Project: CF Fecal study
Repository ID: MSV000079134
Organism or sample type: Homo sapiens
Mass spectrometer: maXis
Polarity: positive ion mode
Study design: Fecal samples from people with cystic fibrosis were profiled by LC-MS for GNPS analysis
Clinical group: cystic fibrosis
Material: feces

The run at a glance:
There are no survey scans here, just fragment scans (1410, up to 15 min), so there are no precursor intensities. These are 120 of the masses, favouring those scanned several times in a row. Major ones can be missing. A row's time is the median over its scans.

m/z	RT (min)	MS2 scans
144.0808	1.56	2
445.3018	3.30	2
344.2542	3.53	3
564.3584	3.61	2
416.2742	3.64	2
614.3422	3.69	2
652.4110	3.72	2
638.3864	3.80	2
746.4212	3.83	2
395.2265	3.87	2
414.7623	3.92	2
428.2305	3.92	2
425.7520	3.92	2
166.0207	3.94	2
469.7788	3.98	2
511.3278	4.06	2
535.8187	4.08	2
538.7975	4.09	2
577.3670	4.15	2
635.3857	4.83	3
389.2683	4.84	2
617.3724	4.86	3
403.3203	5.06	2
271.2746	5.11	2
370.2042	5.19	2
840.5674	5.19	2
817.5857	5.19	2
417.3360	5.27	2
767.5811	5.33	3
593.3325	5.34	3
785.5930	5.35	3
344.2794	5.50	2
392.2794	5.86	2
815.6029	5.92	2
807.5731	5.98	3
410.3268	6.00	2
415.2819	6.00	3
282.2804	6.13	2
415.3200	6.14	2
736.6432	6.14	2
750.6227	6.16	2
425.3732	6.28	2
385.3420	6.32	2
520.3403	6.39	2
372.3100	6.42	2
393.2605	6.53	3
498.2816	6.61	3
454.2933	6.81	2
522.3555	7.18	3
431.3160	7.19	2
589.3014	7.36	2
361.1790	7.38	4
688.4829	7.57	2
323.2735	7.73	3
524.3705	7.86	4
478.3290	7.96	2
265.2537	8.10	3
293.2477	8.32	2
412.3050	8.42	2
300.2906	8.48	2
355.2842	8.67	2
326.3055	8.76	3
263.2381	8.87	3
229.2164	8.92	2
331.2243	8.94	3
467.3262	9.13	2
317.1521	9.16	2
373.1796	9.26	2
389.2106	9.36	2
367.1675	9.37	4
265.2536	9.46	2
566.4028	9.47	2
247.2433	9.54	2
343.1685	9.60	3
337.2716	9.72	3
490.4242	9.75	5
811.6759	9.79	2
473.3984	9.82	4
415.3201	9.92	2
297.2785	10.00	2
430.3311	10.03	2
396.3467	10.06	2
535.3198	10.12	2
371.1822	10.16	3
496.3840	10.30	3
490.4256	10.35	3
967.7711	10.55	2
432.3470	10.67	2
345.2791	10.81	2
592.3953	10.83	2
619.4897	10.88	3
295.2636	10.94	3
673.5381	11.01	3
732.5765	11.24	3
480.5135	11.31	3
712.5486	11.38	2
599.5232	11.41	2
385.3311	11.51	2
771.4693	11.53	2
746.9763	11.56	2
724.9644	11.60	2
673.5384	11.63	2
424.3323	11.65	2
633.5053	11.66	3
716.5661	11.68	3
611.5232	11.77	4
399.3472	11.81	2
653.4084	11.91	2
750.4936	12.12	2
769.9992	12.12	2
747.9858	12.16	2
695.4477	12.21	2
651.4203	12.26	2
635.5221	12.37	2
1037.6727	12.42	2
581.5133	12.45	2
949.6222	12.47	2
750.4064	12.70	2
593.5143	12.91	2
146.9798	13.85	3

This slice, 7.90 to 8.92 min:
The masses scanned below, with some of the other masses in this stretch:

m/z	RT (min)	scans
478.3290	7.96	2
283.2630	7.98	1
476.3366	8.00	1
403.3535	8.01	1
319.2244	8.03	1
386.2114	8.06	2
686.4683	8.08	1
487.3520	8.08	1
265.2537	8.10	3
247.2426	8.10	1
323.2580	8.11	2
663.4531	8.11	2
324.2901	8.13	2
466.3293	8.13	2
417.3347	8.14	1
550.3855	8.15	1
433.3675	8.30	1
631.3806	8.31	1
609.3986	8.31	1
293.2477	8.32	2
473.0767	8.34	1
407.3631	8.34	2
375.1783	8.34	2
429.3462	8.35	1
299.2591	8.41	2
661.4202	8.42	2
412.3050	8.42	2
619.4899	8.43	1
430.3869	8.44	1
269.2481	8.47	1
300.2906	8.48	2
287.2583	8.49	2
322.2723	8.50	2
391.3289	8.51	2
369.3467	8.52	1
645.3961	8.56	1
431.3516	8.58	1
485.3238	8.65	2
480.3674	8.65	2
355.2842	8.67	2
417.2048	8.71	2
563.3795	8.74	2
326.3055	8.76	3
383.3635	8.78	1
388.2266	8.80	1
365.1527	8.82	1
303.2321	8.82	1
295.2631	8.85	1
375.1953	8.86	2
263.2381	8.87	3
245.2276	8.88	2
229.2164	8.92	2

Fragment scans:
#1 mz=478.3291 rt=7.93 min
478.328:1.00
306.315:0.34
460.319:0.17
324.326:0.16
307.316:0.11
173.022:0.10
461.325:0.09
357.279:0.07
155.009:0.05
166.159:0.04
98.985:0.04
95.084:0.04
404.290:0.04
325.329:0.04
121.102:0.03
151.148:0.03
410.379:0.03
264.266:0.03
Precursor loses H2O to 460.319. Ranked ion formulas (unconfirmed): C24H49NO6P+, score 0.83; C26H44N3O5+, score 0.12. If right, neutral C24H48NO6P, [M+H]+. If C24H49NO6P+: fragment formulas: 460.319 C24H47NO5P+, 404.290 C21H43NO4P+, 324.326 C21H42NO+, 306.315 C21H40N+, 166.159 C11H20N+, 151.148 C11H19+, 98.985 H4O4P+. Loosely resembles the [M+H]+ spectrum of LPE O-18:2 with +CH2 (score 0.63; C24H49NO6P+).

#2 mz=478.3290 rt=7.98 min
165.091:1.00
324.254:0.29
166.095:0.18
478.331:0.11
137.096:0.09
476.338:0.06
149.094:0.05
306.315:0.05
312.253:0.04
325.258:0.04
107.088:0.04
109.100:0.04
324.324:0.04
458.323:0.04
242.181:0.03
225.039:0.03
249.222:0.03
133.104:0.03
Likely the lipid LPE O-19:2 (C24H48NO6P, [M+H]+). This scan alone may not settle the call. (p = 0.81).
Peaks:
478.331: C24H49NO6P+ precursor
324.254: C19H34NO3+
312.253: C18H34NO3+ (C6H15O3P lost)
306.315: C21H40N+ (C3H9O6P lost)
165.091: C10H13O2+
137.096: C9H13O+

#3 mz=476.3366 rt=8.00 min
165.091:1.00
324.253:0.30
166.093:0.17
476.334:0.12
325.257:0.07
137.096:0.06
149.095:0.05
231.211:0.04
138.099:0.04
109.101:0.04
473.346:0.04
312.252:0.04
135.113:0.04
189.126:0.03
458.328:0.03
C28H46NO5+; most likely C28H45NO5 as [M+H]+. No structure assigned. (p = 0.89).
Ranked candidates for C28H45NO5 [M+H]+:
Cc1c(C)c2c(c(C)c1O)CCC(C)(CCCC(C)CCCC(C)CCC(=O)NCC(=O)O)O2 (in silico) (18%)
none of these (82%)
Peaks:
476.334: C28H46NO5+ precursor
324.253: C19H34NO3+ (C9H12O2 lost)
231.211: C17H27+
165.091: C10H13O2+
137.096: C9H13O+

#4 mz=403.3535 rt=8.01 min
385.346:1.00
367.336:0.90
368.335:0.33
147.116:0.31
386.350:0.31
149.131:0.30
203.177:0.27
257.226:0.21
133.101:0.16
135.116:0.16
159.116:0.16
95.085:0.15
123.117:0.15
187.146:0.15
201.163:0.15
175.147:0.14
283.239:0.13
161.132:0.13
Small ions: 161.132 C12H17+, 135.116 C10H15+, 133.101 C10H13+, 123.117 C9H15+, 95.085 C7H11+.

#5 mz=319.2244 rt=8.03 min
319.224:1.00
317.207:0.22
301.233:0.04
Ion formula probably C18H32NaO3+. Another ion of the same compound would help confirm this.

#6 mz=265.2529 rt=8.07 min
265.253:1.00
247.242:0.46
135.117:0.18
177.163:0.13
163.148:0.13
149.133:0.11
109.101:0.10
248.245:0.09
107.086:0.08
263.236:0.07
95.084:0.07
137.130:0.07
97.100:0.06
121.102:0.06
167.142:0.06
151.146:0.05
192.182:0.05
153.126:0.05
The ion is C18H33O+. (p = 1.00). Class: Fatty Acyls.
Peaks:
265.253: C18H33O+ precursor
247.242: C18H31+ (H2O lost)
177.163: C13H21+ (C5H12O lost)
167.142: C11H19O+ (C7H14 lost)
163.148: C12H19+ (C6H14O lost)
149.133: C11H17+ (C7H16O lost)
135.117: C10H15+ (C8H18O lost)
121.102: C9H13+ (C9H20O lost)
109.101: C8H13+ (C10H20O lost)
107.086: C8H11+ (C10H22O lost)
97.100: C7H13+ (C11H20O lost)

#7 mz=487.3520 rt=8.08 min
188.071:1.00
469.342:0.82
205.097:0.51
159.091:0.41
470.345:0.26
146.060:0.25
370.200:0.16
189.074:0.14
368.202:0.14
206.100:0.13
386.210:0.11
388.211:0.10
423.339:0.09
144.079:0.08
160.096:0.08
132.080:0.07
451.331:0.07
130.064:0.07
C29H47N2O4+; most likely C29H46N2O4 as [M+H]+. No structure assigned. (p = 0.81).
Peaks:
469.342: C29H45N2O3+ (H2O lost)
451.331: C29H43N2O2+ (2 H2O lost)
205.097: C11H13N2O2+
188.071: C11H10NO2+
159.091: C10H11N2+
146.060: C9H8NO+
130.064: C9H8N+

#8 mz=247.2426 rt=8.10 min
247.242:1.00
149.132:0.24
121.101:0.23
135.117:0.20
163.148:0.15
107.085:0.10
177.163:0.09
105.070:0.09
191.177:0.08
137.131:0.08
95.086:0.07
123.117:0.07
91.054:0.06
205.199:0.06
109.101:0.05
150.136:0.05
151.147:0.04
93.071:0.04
The ion is C18H31+. (p = 1.00).
Peaks:
247.242: C18H31+ precursor
177.163: C13H21+ (C5H10 lost)
163.148: C12H19+ (C6H12 lost)
149.132: C11H17+ (C7H14 lost)
135.117: C10H15+ (C8H16 lost)
123.117: C9H15+ (C9H16 lost)
121.101: C9H13+ (C9H18 lost)
109.101: C8H13+ (C10H18 lost)
107.085: C8H11+ (C10H20 lost)
105.070: C8H9+ (C10H22 lost)
95.086: C7H11+ (C11H20 lost)
93.071: C7H9+ (C11H22 lost)
91.054: C7H7+ (C11H24 lost)

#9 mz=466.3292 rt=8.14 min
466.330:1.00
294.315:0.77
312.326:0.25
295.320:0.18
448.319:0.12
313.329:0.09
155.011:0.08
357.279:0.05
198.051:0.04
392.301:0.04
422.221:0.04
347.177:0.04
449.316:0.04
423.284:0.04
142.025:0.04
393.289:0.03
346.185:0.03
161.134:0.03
C23H49NO6P+; most likely C23H48NO6P as [M+H]+. No structure assigned. (p = 0.94).
Ranked candidates for C23H48NO6P [M+H]+:
CCCCCCCCC=CCCCCCCCCNCCOP(=O)(O)OCC(O)CO (in silico) (9%)
none of these (91%)
Peaks:
466.330: C23H49NO6P+ precursor
448.319: C23H47NO5P+ (H2O lost)
312.326: C20H42NO+ (C3H7O5P lost)
294.315: C20H40N+ (C3H9O6P lost)
155.011: C3H8O5P+

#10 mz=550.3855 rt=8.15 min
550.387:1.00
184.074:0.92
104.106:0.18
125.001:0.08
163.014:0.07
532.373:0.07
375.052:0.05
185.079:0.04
Fragments are those of a lysophosphatidylcholine. Mass fits LPC 20:1, C28H56NO7P, as [M+H]+. The chain is known only by its carbons and double bonds.
Peaks:
550.387: C28H57NO7P+ precursor
532.373: C28H55NO6P+ (H2O lost)
184.074: C5H15NO4P+
104.106: C5H14NO+

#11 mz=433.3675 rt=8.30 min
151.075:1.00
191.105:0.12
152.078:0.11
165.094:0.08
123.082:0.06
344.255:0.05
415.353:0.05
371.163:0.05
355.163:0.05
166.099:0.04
Ranked ion formulas (unconfirmed): C28H49O3+, score 0.57. If right, neutral C28H48O3, [M+H]+.

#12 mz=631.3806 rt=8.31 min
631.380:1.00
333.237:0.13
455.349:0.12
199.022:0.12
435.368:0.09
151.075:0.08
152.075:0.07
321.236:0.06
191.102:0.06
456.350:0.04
C34H56NaO9+; most likely C34H56O9 as [M+Na]+. No structure assigned. (p = 0.84). Class: Prenol lipids. Another ion of the same compound would help confirm this.
Peaks:
631.380: C34H56NaO9+ precursor
455.349: C28H48NaO3+ (C6H8O6 lost)
435.368: C24H51O6+ (C10H5NaO3 lost)
199.022: C6H8NaO6+
151.075: C9H11O2+

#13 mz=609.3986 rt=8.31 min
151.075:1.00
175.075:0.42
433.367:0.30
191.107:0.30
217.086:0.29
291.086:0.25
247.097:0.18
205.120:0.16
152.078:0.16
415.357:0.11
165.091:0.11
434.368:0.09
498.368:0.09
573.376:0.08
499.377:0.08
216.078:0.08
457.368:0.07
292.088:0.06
Comes out with scan 12, and the two masses fit one molecule, C34H56O9, as [M+Na]+ there and [M+H]+ here. So this ion is probably C34H57O9+.
Peaks:
573.376: C34H53O7+ (2 H2O lost)
499.377: C32H51O4+ (C2H6O5 lost)
457.368: C30H49O3+ (C4H8O6 lost)
433.367: C28H49O3+ (C6H8O6 lost)
415.357: C28H47O2+ (C6H10O7 lost)
291.086: C15H15O6+
247.097: C14H15O4+
217.086: C13H13O3+
191.107: C12H15O2+
175.075: C11H11O2+
165.091: C10H13O2+
151.075: C9H11O2+

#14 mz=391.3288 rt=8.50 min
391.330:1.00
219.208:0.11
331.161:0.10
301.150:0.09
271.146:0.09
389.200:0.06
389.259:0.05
The ion is C22H44N2NaO2+. Another ion of the same compound would help confirm this.

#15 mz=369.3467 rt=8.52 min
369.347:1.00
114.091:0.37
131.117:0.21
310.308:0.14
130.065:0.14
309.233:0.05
C22H45N2O2+; most likely C22H44N2O2 as [M+H]+. No structure assigned. (p = 0.87). Class: Carboximidic acids and derivatives.
Peaks:
369.347: C22H45N2O2+ precursor
131.117: C6H15N2O+
114.091: C6H12NO+

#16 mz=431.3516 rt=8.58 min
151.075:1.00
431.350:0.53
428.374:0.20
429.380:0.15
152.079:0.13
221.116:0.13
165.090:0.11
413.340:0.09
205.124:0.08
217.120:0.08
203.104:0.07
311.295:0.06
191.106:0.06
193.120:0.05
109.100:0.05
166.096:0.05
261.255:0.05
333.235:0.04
Ion formula probably C28H47O3+. This scan alone may not settle the call. (p = 0.80).
Peaks:
431.350: C28H47O3+ precursor
413.340: C28H45O2+ (H2O lost)
311.295: C20H39O2+ (C8H8O lost)
221.116: C13H17O3+
191.106: C12H15O2+
151.075: C9H11O2+

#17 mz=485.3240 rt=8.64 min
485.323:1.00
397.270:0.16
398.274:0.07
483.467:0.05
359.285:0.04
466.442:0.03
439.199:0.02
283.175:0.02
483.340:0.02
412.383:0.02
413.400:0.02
The ion is C28H46NaO5+. This scan alone may not settle the call.

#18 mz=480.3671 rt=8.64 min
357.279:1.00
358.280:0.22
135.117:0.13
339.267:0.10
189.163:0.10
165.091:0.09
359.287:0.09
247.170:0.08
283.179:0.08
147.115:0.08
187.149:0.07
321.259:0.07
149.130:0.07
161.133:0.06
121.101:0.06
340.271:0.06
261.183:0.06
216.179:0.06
Ion formula probably C28H50NO5+. Much of the strong signal is not assigned to this ion.

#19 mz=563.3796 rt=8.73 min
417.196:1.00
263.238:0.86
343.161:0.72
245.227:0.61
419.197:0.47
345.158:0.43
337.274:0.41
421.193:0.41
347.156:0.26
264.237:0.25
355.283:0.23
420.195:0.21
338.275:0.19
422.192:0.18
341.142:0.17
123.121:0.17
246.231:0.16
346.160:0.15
No annotation.

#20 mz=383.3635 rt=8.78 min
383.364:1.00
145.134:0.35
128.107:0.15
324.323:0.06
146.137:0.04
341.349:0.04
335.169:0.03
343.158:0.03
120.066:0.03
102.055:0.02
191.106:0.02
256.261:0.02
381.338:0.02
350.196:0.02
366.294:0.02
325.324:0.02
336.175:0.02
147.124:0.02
Small ions: 145.134 C7H17N2O+, 128.107 C7H14NO+, 120.066 C4H10NO3+, 102.055 C4H8NO2+. Ranked ion formulas (unconfirmed): C23H47N2O2+, score 0.24.

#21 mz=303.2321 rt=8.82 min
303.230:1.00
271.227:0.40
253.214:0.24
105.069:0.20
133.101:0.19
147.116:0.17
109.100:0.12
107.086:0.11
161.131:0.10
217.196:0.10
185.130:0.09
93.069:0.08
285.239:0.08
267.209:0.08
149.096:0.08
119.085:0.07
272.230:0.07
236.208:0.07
The ion is C20H31O2+.

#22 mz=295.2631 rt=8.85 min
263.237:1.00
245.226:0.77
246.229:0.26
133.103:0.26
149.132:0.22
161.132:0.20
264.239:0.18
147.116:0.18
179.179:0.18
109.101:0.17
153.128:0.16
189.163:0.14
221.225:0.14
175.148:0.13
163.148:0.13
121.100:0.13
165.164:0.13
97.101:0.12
C19H35O2+; most likely C19H34O2 as [M+H]+. No structure assigned. (p = 0.80). Class: Fatty Acyls.
Peaks:
263.237: C18H31O+ (CH4O lost)
245.226: C18H29+
179.179: C13H23+ (C6H12O2 lost)
165.164: C12H21+ (C7H14O2 lost)
163.148: C12H19+ (C7H16O2 lost)
161.132: C12H17+
153.128: C10H17O+ (C9H18O lost)
149.132: C11H17+ (C8H18O2 lost)
121.100: C9H13+ (C10H22O2 lost)
109.101: C8H13+ (C11H22O2 lost)
97.101: C7H13+ (C12H22O2 lost)

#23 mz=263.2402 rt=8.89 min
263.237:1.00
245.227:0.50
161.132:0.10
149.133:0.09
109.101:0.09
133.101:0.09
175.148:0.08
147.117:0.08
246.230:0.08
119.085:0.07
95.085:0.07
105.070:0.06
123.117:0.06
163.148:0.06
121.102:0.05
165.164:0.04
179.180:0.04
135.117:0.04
Unassigned.

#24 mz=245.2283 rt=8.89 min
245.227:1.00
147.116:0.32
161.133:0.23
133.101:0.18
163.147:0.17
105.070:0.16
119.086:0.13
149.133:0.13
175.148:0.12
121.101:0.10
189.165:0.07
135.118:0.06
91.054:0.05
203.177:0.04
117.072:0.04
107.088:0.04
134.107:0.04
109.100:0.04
The ion is C18H29+. (p = 1.00).
Ranked candidates for C18H30O [M+H-H2O]+:
octadeca-7,9,12,15-tetraen-6-ol, CCC=CCC=CCC=CC=CC(O)CCCCC (11%)
octadeca-6,10,12,15-tetraen-9-ol, CCC=CCC=CC=CC(O)CC=CCCCCC (6%)
octadeca-4,6,9,12-tetraen-3-ol, CCCCCC=CCC=CCC=CC=CC(O)CC (4%)
none of these (79%)
Peaks:
245.227: C18H29+ precursor
175.148: C13H19+ (C5H10 lost)
163.147: C12H19+ (C6H10 lost)
161.133: C12H17+ (C6H12 lost)
149.133: C11H17+ (C7H12 lost)
147.116: C11H15+ (C7H14 lost)
133.101: C10H13+ (C8H16 lost)
121.101: C9H13+ (C9H16 lost)
119.086: C9H11+ (C9H18 lost)
105.070: C8H9+ (C10H20 lost)
91.054: C7H7+ (C11H22 lost)

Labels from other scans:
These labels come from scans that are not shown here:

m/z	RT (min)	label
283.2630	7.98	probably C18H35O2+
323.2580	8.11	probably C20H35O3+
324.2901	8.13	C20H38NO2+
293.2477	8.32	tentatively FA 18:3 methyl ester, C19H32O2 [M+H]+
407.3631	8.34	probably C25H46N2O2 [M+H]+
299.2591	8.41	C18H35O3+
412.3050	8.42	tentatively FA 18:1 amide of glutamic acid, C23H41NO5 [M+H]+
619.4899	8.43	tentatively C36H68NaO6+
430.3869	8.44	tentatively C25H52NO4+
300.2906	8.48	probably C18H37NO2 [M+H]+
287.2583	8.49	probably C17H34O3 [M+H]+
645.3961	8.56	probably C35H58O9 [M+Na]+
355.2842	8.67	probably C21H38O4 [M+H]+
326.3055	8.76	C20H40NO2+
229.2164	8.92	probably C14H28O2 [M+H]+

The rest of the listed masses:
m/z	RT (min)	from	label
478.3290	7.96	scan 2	likely LPE O-19:2, C24H48NO6P [M+H]+
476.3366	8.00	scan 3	probably C28H45NO5 [M+H]+
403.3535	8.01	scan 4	unknown
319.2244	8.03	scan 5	tentatively C18H32NaO3+
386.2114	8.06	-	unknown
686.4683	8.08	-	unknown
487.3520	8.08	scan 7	probably C29H46N2O4 [M+H]+
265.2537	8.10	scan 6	C18H33O+
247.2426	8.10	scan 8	C18H31+
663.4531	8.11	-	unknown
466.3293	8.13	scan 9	probably C23H48NO6P [M+H]+
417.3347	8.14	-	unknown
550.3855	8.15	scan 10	LPC 20:1, C28H56NO7P [M+H]+
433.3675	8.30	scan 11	unknown
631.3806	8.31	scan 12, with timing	probably [M+Na]+ of the molecule that gives 609.3986 (C34H56O9)
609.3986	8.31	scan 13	probably C34H56O9 [M+H]+
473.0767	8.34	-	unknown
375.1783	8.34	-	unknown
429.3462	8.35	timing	probably [M+Na]+ of the molecule that gives 407.3631 (C25H46N2O2)
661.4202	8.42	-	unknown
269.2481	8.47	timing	probably [M+H-H2O]+ of the molecule that gives 287.2583 (C17H34O3)
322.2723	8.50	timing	probably [M+Na]+ of the molecule that gives 300.2906 (C18H37NO2)
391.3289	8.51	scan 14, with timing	probably [M+Na]+ of the molecule that gives 369.3467 (C22H44N2O2)
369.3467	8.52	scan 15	probably C22H44N2O2 [M+H]+
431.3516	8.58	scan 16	tentatively C28H47O3+
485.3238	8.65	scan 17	probably C28H46NaO5+
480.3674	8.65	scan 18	tentatively C28H50NO5+ (the spectrum may be mixed)
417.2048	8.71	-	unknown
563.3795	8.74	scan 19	unknown
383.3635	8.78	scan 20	unknown
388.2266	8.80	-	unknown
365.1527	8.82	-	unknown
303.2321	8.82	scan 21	probably C20H31O2+
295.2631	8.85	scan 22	probably C19H34O2 [M+H]+
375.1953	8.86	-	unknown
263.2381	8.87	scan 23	unknown
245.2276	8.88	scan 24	C18H29+

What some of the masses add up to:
- At 8.31 min, 2 masses probably come from one molecule, C34H56O9: 609.3986 [M+H]+ and 631.3806 [M+Na]+.
- At 8.34 min, 2 masses probably come from one molecule, C25H46N2O2: 407.3631 [M+H]+ and 429.3462 [M+Na]+.
- At 8.48 min, 2 masses probably come from one molecule, C18H37NO2: 300.2906 [M+H]+ and 322.2723 [M+Na]+.
- At 8.49 min, 2 masses probably come from one molecule, C17H34O3: 287.2583 [M+H]+ and 269.2481 [M+H-H2O]+.
- At 8.52 min, 2 masses probably come from one molecule, C22H44N2O2: 369.3467 [M+H]+ and 391.3289 [M+Na]+.